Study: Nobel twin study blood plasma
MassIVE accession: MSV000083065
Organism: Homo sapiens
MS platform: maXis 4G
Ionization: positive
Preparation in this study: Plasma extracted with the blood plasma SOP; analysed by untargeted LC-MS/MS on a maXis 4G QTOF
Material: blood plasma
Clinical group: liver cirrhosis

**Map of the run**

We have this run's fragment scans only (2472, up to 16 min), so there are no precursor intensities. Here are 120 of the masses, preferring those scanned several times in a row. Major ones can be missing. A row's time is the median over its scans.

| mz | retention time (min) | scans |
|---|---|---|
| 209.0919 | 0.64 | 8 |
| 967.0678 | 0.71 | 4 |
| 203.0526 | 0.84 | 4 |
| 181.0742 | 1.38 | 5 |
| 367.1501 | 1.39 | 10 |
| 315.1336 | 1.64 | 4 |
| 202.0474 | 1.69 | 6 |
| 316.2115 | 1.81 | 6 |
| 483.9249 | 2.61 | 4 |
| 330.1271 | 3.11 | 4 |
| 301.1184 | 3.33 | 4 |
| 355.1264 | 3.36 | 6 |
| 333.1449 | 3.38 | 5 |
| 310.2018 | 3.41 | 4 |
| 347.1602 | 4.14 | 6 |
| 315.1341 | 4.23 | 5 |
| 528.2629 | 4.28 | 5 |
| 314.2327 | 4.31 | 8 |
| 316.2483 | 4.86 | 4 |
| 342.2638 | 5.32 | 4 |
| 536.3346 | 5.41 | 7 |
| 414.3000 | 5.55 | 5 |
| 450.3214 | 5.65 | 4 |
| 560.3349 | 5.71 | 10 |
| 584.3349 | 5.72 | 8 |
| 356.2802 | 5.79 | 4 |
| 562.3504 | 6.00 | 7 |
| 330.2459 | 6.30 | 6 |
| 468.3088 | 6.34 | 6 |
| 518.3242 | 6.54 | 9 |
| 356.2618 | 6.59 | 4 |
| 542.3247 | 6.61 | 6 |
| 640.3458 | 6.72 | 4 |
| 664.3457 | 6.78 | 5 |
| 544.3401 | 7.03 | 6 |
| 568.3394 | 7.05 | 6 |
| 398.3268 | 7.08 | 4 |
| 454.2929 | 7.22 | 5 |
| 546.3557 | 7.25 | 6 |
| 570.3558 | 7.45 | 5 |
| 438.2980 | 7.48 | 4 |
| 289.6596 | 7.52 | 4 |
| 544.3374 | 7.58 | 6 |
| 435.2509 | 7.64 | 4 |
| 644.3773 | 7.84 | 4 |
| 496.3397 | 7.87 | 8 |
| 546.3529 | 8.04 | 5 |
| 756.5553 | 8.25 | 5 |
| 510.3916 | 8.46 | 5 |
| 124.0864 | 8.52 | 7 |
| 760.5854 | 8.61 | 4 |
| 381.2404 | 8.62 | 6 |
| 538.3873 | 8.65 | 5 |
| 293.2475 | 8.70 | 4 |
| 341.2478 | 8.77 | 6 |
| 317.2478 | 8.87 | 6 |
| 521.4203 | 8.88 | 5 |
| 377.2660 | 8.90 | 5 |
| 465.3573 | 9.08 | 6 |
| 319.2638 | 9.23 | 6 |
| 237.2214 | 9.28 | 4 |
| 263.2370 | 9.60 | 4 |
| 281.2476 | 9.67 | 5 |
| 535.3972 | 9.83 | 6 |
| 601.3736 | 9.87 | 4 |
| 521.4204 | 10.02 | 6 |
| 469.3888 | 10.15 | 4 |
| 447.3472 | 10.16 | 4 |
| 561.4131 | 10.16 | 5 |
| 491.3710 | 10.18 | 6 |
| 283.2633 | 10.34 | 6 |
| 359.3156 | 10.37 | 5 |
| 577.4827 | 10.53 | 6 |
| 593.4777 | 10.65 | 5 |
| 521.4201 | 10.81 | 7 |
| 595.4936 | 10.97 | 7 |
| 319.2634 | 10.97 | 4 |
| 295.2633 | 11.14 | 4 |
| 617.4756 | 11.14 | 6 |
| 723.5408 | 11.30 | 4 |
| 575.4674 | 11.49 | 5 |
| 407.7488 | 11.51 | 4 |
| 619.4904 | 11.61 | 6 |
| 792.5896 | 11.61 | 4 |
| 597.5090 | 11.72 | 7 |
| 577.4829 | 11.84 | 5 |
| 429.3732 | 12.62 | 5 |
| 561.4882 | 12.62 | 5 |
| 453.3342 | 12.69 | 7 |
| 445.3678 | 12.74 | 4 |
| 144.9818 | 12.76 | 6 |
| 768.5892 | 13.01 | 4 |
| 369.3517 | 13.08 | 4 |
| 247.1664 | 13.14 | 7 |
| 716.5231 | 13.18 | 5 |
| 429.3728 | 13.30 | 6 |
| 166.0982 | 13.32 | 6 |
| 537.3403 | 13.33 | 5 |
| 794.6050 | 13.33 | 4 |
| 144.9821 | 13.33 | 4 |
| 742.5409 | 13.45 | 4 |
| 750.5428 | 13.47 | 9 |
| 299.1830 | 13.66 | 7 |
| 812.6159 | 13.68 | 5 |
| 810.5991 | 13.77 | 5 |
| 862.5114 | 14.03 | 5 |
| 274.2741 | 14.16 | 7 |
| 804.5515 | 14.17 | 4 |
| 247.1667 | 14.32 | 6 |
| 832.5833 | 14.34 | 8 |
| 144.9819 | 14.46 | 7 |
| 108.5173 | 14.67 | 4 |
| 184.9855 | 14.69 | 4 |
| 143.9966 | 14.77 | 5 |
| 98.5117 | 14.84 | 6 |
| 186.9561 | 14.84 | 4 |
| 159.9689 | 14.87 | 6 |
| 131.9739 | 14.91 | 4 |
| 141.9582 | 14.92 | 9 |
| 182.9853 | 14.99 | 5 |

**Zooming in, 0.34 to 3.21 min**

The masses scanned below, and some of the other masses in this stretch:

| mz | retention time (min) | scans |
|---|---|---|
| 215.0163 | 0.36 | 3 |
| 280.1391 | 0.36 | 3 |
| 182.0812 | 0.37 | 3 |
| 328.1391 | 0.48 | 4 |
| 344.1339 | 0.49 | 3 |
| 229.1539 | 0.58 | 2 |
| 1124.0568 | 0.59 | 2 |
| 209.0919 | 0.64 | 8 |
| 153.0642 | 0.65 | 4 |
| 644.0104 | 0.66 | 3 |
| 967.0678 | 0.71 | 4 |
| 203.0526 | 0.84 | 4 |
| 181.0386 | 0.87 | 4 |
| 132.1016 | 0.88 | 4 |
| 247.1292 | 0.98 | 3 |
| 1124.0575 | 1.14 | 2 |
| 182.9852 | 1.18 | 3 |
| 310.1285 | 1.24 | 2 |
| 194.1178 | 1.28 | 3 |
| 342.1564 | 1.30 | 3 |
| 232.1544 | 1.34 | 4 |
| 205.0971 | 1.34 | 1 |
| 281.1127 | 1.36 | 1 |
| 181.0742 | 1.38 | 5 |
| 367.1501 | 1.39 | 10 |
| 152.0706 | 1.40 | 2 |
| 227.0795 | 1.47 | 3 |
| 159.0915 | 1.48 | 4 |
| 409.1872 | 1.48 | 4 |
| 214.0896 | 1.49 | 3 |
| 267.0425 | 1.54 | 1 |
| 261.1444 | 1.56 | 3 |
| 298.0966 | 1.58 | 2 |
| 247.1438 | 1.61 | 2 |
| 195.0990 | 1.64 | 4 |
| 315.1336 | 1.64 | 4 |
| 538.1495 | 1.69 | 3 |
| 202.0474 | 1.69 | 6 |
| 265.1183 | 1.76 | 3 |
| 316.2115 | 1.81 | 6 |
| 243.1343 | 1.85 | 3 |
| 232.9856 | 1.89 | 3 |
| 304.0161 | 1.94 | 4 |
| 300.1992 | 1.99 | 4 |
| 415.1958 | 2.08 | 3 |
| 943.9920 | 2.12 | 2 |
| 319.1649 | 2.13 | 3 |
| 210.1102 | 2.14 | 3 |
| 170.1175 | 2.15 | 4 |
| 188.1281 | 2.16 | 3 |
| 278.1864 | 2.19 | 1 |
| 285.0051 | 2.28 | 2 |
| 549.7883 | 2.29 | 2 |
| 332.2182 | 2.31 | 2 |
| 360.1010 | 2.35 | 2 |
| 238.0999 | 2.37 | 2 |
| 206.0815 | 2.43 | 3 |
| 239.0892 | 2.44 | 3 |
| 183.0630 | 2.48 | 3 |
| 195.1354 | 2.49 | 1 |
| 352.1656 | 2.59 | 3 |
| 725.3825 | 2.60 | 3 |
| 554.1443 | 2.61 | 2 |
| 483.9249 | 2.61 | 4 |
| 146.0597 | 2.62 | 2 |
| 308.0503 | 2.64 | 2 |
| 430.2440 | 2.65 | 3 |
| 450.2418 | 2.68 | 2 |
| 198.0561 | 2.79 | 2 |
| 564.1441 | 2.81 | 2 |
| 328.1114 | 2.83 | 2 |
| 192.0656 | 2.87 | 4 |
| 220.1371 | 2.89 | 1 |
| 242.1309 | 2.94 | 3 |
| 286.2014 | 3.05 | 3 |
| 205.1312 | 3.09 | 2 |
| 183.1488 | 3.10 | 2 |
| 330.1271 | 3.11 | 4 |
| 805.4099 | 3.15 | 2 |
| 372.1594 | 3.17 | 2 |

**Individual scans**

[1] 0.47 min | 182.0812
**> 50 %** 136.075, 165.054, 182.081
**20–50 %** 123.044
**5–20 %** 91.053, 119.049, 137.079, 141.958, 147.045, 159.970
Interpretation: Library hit: Tyrosine; C9H11NO3; [M+H]+; c1(O)ccc(CC(N)C(=O)O)cc1. Compound class: Organic acids and derivatives / Carboxylic acids and derivatives.
Fragment ions: 119.049: C8H7O+ loss of CH5NO2; 123.044: C7H7O2+ loss of C2H5NO; 136.075: C8H10NO+ loss of CH2O2; 165.054: C9H9O3+ loss of NH3; 182.081: precursor

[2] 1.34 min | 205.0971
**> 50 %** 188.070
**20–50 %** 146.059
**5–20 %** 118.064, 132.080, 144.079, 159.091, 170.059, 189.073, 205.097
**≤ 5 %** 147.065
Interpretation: Level 2: Tryptophan | C11H12N2O2 | [M+H]+ | c1[nH]c2ccccc2c1CC(N)C(=O)O Could also be O=C(O)CNCc1c[nH]c2ccccc12. (Indoles and derivatives).
Fragment ions: 118.064: C8H8N+ loss of C3H5NO2; 132.080: C9H10N+ loss of C2H3NO2; 146.059: C9H8NO+ loss of C2H5NO; 159.091: C10H11N2+ loss of CH2O2; 170.059: C11H8NO+ loss of H2O + NH3; 188.070: C11H10NO2+ loss of NH3; 205.097: precursor

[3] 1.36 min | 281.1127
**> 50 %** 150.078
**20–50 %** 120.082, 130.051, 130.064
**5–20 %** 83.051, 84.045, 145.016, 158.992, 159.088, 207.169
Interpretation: Ion formula C13H17N2O5+; adduct and structure open. This scan alone may not settle the call.

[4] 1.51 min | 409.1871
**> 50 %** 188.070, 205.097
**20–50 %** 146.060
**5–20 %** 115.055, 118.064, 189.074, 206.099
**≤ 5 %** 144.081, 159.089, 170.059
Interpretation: Ion formula C22H25N4O4+; adduct and structure open. Class: Indoles and derivatives.
Fragment ions: 115.055: C9H7+; 144.081: C10H10N+; 146.060: C9H8NO+; 170.059: C11H8NO+; 188.070: C11H10NO2+; 205.097: C11H13N2O2+

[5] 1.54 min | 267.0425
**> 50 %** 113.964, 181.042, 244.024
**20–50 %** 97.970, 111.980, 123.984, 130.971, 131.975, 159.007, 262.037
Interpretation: Neutral losses: C3H2O3 to 181.042. No formula scored well. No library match.

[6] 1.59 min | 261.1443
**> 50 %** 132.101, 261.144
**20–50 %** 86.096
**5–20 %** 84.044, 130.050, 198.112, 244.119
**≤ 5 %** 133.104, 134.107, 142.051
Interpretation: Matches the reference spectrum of gamma-Glutamylleucine. Formula C11H20N2O5, ion [M+H]+, structure CC(C)CC(N=C(O)CCC(N)C(=O)O)C(=O)O. A positional isomer or stereoisomer could give the same spectrum. (Carboxylic acids and derivatives).
Fragment ions: 84.044: C4H6NO+ loss of C7H15NO4; 86.096: C5H12N+ loss of C6H9NO5; 130.050: C5H8NO3+ loss of C6H13NO2; 132.101: C6H14NO2+ loss of C5H7NO3; 198.112: C10H16NO3+ loss of CH5NO2; 261.144: precursor

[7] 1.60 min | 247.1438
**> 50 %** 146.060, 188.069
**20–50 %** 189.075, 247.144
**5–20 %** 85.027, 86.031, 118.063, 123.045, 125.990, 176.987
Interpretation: Ion formula C14H19N2O2+; adduct and structure open.
Fragment ions: 85.027: C4H5O2+ loss of C10H14N2; 146.060: C9H8NO+ loss of C5H11NO; 188.069: C11H10NO2+ loss of C3H9N; 247.144: precursor

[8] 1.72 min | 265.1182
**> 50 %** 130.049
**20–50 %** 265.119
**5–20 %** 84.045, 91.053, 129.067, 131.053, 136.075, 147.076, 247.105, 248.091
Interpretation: [M+H]+ of C13H16N2O4: Phenylacetylglutamine, NC(=O)CCC(NC(=O)Cc1ccccc1)C(=O)O. Class: Carboxylic acids and derivatives.
Fragment ions: 91.053: C7H7+ benzyl/tropylium; 130.049: C5H8NO3+ from *C(CCC(N)=O)C(=O)O; 136.075: C8H10NO+ from *NC(=O)Cc1ccccc1; 147.076: C5H11N2O3+ from *NC(CCC(N)=O)C(=O)O; 248.091: C13H14NO4+ loss of NH3; 265.119: precursor
Structure candidates for C13H16N2O4 [M+H]+, most likely first: 0.95 Phenylacetylglutamine, NC(=O)CCC(NC(=O)Cc1ccccc1)C(=O)O; 0.05 something else

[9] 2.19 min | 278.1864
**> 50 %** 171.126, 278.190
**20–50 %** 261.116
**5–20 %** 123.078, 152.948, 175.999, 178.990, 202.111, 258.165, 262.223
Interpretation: No formula scored well. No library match.

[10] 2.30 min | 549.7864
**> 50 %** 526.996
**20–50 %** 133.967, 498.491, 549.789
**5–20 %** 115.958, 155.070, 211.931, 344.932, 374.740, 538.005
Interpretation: Small ions: 155.070 C8H11O3+. No formula scored well. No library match.

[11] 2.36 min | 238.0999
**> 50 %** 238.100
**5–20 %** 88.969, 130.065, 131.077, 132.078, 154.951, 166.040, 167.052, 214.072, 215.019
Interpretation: Ion formula C13H17ClNO+; adduct and structure open. This scan alone may not settle the call.

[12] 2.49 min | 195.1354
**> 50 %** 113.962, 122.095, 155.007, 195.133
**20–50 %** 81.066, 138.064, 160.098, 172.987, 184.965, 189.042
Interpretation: Neutral losses: H2O + NH3 to 160.098. No formula scored well. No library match.

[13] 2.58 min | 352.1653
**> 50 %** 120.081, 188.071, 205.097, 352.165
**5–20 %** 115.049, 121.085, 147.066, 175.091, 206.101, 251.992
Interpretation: H-phe-trp-oh, NC(Cc1ccccc1)C(=O)NC(Cc1c[nH]c2ccccc12)C(=O)O or a close isomer (C20H21N3O3, [M+H]+). Class: Carboxylic acids and derivatives.
Fragment ions: 115.049: C4H7N2O2+; 120.081: C8H10N+; 188.071: C11H10NO2+ loss of C9H12N2O; 205.097: C11H13N2O2+ loss of C9H9NO; 352.165: precursor
Structure candidates for C20H21N3O3 [M+H]+, most likely first: 0.46 H-phe-trp-oh, NC(Cc1ccccc1)C(=O)NC(Cc1c[nH]c2ccccc12)C(=O)O; 0.54 something else

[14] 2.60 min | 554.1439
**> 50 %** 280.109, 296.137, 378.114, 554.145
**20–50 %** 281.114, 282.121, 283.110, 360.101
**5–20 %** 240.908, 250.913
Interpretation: Ion C23H28N3O11S+, likely [M+H]+ of C23H27N3O11S; structure open. Class: Benzimidazoles. This scan alone may not settle the call.
Fragment ions: 282.121: C13H18N2O5+•; 283.110: C13H19N2O3S+; 360.101: C17H18N3O4S+ loss of C6H10O7; 378.114: C13H20N3O10+ loss of C10H8OS; 554.145: precursor

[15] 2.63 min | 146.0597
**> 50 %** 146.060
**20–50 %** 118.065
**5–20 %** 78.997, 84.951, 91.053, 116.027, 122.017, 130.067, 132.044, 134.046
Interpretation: Tentative composition C9H8NO+.

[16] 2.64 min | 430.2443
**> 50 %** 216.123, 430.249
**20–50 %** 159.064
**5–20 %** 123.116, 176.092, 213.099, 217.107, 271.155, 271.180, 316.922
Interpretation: Tentative formulas, best first: C21H36NO8+, score 0.11. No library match.

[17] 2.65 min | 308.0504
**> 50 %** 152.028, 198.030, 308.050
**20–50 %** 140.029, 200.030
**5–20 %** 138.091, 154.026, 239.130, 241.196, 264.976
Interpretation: Ion formula C15H15ClNO2S+; adduct and structure open.

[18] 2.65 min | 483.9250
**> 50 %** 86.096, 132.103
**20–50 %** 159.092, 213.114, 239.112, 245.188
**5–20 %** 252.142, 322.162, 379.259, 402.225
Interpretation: Small ions: 159.092 C10H11N2+. No formula scored well. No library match.

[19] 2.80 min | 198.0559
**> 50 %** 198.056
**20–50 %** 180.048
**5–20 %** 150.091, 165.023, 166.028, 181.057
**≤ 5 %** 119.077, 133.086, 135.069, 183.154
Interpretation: Neutral losses: CH4O to 166.028. Small ions: 150.091 C9H12NO+, 133.086 C6H13O3+. No formula scored well. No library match.

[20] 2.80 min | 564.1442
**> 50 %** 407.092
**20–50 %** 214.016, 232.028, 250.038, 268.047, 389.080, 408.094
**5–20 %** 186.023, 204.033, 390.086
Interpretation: No formula scored well. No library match.

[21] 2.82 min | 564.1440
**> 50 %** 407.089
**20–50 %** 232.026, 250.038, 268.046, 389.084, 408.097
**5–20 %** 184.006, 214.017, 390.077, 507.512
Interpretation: No formula scored well. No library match.

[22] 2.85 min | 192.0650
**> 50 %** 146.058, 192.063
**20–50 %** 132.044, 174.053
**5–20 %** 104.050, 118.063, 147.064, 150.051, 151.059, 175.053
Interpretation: Neutral losses: CH2O2 to 146.058, C2H4O2 to 132.044. No formula scored well. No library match.

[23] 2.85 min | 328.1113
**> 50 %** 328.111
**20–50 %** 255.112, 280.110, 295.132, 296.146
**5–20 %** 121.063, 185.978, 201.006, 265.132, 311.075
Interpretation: Tentative composition C17H18N3O2S+.

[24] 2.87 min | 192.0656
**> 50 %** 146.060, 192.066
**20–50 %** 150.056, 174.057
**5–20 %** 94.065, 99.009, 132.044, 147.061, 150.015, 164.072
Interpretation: Ion C10H10NO3+, likely [M+H]+ of C10H9NO3; structure open. This scan alone may not settle the call.
Fragment ions: 94.065: C6H8N+ loss of C4H2O3; 132.044: C8H6NO+ loss of C2H4O2; 146.060: C9H8NO+ loss of CH2O2; 192.066: precursor
Structure candidates for C10H9NO3 [M+H]+, most likely first: 0.30 (2-oxo-2,3-dihydro-1H-indol-3-yl)acetic acid, O=C(O)CC1C(O)=Nc2ccccc21; 0.03 2-oxo-1,2,3,4-tetrahydroquinoline-4-carboxylic acid, O=C(O)C1CC(O)=Nc2ccccc21; 0.67 something else

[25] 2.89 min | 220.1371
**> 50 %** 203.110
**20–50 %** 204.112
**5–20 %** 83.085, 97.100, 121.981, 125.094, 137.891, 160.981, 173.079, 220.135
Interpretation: Tentative composition C10H22NO2S+. This scan alone may not settle the call.
Fragment ions: 83.085: C6H11+ loss of C4H11NO2S; 203.110: C10H19O2S+ loss of NH3; 220.135: precursor

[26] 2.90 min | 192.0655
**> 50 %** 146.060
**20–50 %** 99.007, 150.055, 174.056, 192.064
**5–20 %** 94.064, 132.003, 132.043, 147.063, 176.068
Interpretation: Ion C10H10NO3+, likely [M+H]+ of C10H9NO3; structure open. This scan alone may not settle the call.
Fragment ions: 94.064: C6H8N+ loss of C4H2O3; 99.007: C4H3O3+ loss of C6H7N; 146.060: C9H8NO+ loss of CH2O2; 150.055: C8H8NO2+ loss of C2H2O; 192.064: precursor

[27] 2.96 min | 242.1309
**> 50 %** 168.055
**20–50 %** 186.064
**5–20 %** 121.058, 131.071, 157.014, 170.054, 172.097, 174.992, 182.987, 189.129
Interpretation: Tentative composition C13H21ClNO+. Much of the strong signal is not assigned to this ion.

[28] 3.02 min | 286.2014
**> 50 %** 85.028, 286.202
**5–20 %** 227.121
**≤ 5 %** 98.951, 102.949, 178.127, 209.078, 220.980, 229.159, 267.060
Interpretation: Ion formula C15H28NO4+; adduct and structure open. This scan alone may not settle the call.
Fragment ions: 85.028: C4H5O2+; 286.202: precursor

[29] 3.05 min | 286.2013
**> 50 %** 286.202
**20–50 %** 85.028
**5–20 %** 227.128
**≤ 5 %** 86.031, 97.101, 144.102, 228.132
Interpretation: Ion formula C15H28NO4+; adduct and structure open. Class: Fatty Acyls.
Fragment ions: 85.028: C4H5O2+; 97.101: C7H13+ loss of C8H15NO4; 144.102: C7H14NO2+ loss of C8H14O2; 227.128: C12H19O4+ loss of C3H9N; 286.202: precursor

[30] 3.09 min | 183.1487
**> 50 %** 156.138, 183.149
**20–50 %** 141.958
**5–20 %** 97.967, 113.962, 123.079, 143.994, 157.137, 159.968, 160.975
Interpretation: Ion C10H19N2O+, likely [M+H]+ of C10H18N2O; structure open. This scan alone may not settle the call.
Fragment ions: 156.138: C9H18NO+ loss of HCN; 183.149: precursor

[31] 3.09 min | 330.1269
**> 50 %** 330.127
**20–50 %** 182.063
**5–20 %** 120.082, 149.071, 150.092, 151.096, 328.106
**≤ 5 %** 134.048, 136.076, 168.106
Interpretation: Likely Ufiprazole, COc1ccc2nc(SCc3ncc(C)c(OC)c3C)[nH]c2c1 (C17H19N3O2S, [M+H]+). Class: Benzimidazoles. This scan alone may not settle the call.
Fragment ions: 134.048: C7H6N2O+•; 136.076: C8H10NO+ from *c1ncc(C)c(OC)c1C; 149.071: C8H9N2O+ from *c1nc2ccc(OC)cc2[nH]1; 150.092: C9H12NO+ from *Cc1ncc(C)c(OC)c1C; 182.063: C9H12NOS+ from *SCc1ncc(C)c(OC)c1C; 330.127: precursor
Structure candidates for C17H19N3O2S [M+H]+, most likely first: 0.86 Ufiprazole, COc1ccc2nc(SCc3ncc(C)c(OC)c3C)[nH]c2c1; 0.14 something else

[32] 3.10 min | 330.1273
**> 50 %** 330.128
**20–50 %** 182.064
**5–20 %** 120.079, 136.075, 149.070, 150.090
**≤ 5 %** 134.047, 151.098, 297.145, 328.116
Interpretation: Likely Ufiprazole, COc1ccc2nc(SCc3ncc(C)c(OC)c3C)[nH]c2c1 (C17H19N3O2S, [M+H]+). Class: Benzimidazoles. This scan alone may not settle the call.
Fragment ions: 134.047: C7H6N2O+•; 136.075: C8H10NO+ from *c1ncc(C)c(OC)c1C; 149.070: C8H9N2O+ from *c1nc2ccc(OC)cc2[nH]1; 151.098: C9H13NO+•; 182.064: C9H12NOS+ from *SCc1ncc(C)c(OC)c1C; 330.128: precursor
Structure candidates for C17H19N3O2S [M+H]+, most likely first: 0.86 Ufiprazole, COc1ccc2nc(SCc3ncc(C)c(OC)c3C)[nH]c2c1; 0.14 something else

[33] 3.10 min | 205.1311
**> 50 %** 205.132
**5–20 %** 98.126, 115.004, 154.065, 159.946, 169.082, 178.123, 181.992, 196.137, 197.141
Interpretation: Comes out with scan 30, and the two masses fit one molecule, C10H18N2O, as [M+H]+ there and [M+Na]+ here. So this ion is probably C10H18N2NaO+.

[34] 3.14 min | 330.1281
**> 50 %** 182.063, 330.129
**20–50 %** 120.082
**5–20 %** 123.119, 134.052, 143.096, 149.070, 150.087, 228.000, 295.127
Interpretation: No formula scored well. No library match.

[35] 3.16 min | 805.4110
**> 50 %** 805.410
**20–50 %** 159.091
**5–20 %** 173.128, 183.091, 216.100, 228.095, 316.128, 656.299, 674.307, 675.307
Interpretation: Small ions: 173.128 C8H17N2O2+, 159.091 C10H11N2+. No formula scored well. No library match.

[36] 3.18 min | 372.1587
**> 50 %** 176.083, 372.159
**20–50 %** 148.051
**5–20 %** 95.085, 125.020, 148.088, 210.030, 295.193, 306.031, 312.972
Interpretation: Tentatively Trazodone, O=c1n(CCCN2CCN(c3cccc(Cl)c3)CC2)nc2ccccn12 (C19H22ClN5O, [M+H]+). Class: Diazinanes.
Fragment ions: 95.085: C7H11+; 148.051: C6H11ClNO+; 148.088: C7H15ClN+; 176.083: C8H15ClNO+ loss of C11H8N4; 210.030: C8H7ClN4O+•; 372.159: precursor
Structure candidates for C19H22ClN5O [M+H]+, most likely first: 0.56 Trazodone, O=c1n(CCCN2CCN(c3cccc(Cl)c3)CC2)nc2ccccn12; 0.06 O=c1n(CCCN2CCN(c3ccc(Cl)cc3)CC2)nc2ccccn12; 0.38 something else

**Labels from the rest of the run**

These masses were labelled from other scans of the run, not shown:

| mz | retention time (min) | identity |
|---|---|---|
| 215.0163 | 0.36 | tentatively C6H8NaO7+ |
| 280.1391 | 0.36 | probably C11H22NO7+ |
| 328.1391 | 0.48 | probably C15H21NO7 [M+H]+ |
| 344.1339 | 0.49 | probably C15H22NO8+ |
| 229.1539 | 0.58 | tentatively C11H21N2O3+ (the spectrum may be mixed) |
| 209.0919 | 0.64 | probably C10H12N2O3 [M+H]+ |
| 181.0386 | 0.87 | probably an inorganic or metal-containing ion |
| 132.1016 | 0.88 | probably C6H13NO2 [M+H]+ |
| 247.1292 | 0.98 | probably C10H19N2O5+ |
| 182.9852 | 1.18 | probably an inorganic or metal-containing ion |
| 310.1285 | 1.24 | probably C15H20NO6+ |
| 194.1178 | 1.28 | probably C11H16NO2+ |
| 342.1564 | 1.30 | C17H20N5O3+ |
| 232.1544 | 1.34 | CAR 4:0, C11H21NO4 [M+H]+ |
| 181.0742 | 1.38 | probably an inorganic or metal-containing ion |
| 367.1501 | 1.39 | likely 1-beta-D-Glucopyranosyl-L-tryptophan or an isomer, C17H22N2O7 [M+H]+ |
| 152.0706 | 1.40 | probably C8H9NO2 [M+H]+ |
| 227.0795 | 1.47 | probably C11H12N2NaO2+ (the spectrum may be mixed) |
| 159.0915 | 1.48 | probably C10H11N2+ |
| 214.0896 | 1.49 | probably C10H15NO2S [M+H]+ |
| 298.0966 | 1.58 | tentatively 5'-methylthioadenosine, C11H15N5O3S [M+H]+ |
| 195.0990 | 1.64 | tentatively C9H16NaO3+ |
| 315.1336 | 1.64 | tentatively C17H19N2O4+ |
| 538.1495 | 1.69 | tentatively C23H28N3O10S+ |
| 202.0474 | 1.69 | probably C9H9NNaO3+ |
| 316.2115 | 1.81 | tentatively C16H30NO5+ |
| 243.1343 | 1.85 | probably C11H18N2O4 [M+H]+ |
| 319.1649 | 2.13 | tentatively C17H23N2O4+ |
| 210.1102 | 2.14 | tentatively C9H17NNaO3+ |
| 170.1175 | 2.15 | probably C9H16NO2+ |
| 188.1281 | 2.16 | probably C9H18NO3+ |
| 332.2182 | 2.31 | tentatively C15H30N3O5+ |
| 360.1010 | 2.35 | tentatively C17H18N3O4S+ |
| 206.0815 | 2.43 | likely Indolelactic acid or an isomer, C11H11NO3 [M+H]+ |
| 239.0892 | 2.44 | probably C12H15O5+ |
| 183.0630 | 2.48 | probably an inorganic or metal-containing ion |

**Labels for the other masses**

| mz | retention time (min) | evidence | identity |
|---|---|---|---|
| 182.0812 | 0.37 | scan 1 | putatively Tyrosine, C9H11NO3 [M+H]+ |
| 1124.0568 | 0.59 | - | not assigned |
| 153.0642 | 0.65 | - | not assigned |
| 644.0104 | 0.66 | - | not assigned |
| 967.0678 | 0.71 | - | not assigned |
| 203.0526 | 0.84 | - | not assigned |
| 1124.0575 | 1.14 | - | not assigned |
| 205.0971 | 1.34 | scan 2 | putatively Tryptophan or an isomer, C11H12N2O2 [M+H]+ |
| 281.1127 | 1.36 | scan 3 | probably C13H17N2O5+ |
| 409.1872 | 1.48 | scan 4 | C22H25N4O4+ |
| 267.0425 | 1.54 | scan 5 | not assigned |
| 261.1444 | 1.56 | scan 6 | putatively gamma-Glutamylleucine or an isomer, C11H20N2O5 [M+H]+ |
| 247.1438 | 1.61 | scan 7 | C14H19N2O2+ |
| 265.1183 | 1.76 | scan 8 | Phenylacetylglutamine, C13H16N2O4 [M+H]+ |
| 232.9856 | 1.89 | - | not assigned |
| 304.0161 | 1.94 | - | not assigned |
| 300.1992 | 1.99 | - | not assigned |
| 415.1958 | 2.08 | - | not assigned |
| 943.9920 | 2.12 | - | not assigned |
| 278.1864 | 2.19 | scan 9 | not assigned |
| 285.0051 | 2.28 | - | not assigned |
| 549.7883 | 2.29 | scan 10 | not assigned |
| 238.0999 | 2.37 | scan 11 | probably C13H17ClNO+ |
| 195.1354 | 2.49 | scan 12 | not assigned |
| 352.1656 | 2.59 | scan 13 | H-phe-trp-oh or an isomer, C20H21N3O3 [M+H]+ |
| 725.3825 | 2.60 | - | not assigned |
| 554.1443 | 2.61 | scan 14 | probably C23H27N3O11S [M+H]+ |
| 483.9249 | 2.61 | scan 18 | not assigned |
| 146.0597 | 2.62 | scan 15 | tentatively C9H8NO+ |
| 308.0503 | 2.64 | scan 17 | probably C15H15ClNO2S+ |
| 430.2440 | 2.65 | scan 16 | not assigned |
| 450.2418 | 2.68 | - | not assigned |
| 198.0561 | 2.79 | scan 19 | not assigned |
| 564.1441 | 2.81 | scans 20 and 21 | not assigned |
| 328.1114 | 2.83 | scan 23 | tentatively C17H18N3O2S+ |
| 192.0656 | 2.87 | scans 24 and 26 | probably C10H9NO3 [M+H]+ |
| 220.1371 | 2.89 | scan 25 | tentatively C10H22NO2S+ |
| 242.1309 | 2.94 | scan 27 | tentatively C13H21ClNO+ (the spectrum may be mixed) |
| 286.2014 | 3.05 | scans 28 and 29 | probably C15H28NO4+ |
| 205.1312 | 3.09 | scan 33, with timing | probably [M+Na]+ of the molecule that gives 183.1488 (C10H18N2O) |
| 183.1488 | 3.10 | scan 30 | probably C10H18N2O [M+H]+ |
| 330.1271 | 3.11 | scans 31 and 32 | likely Ufiprazole, C17H19N3O2S [M+H]+ |
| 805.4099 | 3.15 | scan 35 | not assigned |
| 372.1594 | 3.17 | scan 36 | tentatively Trazodone, C19H22ClN5O [M+H]+ |

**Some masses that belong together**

- At 3.10 min, 2 masses probably come from one molecule, C10H18N2O: 183.1488 [M+H]+ and 205.1312 [M+Na]+.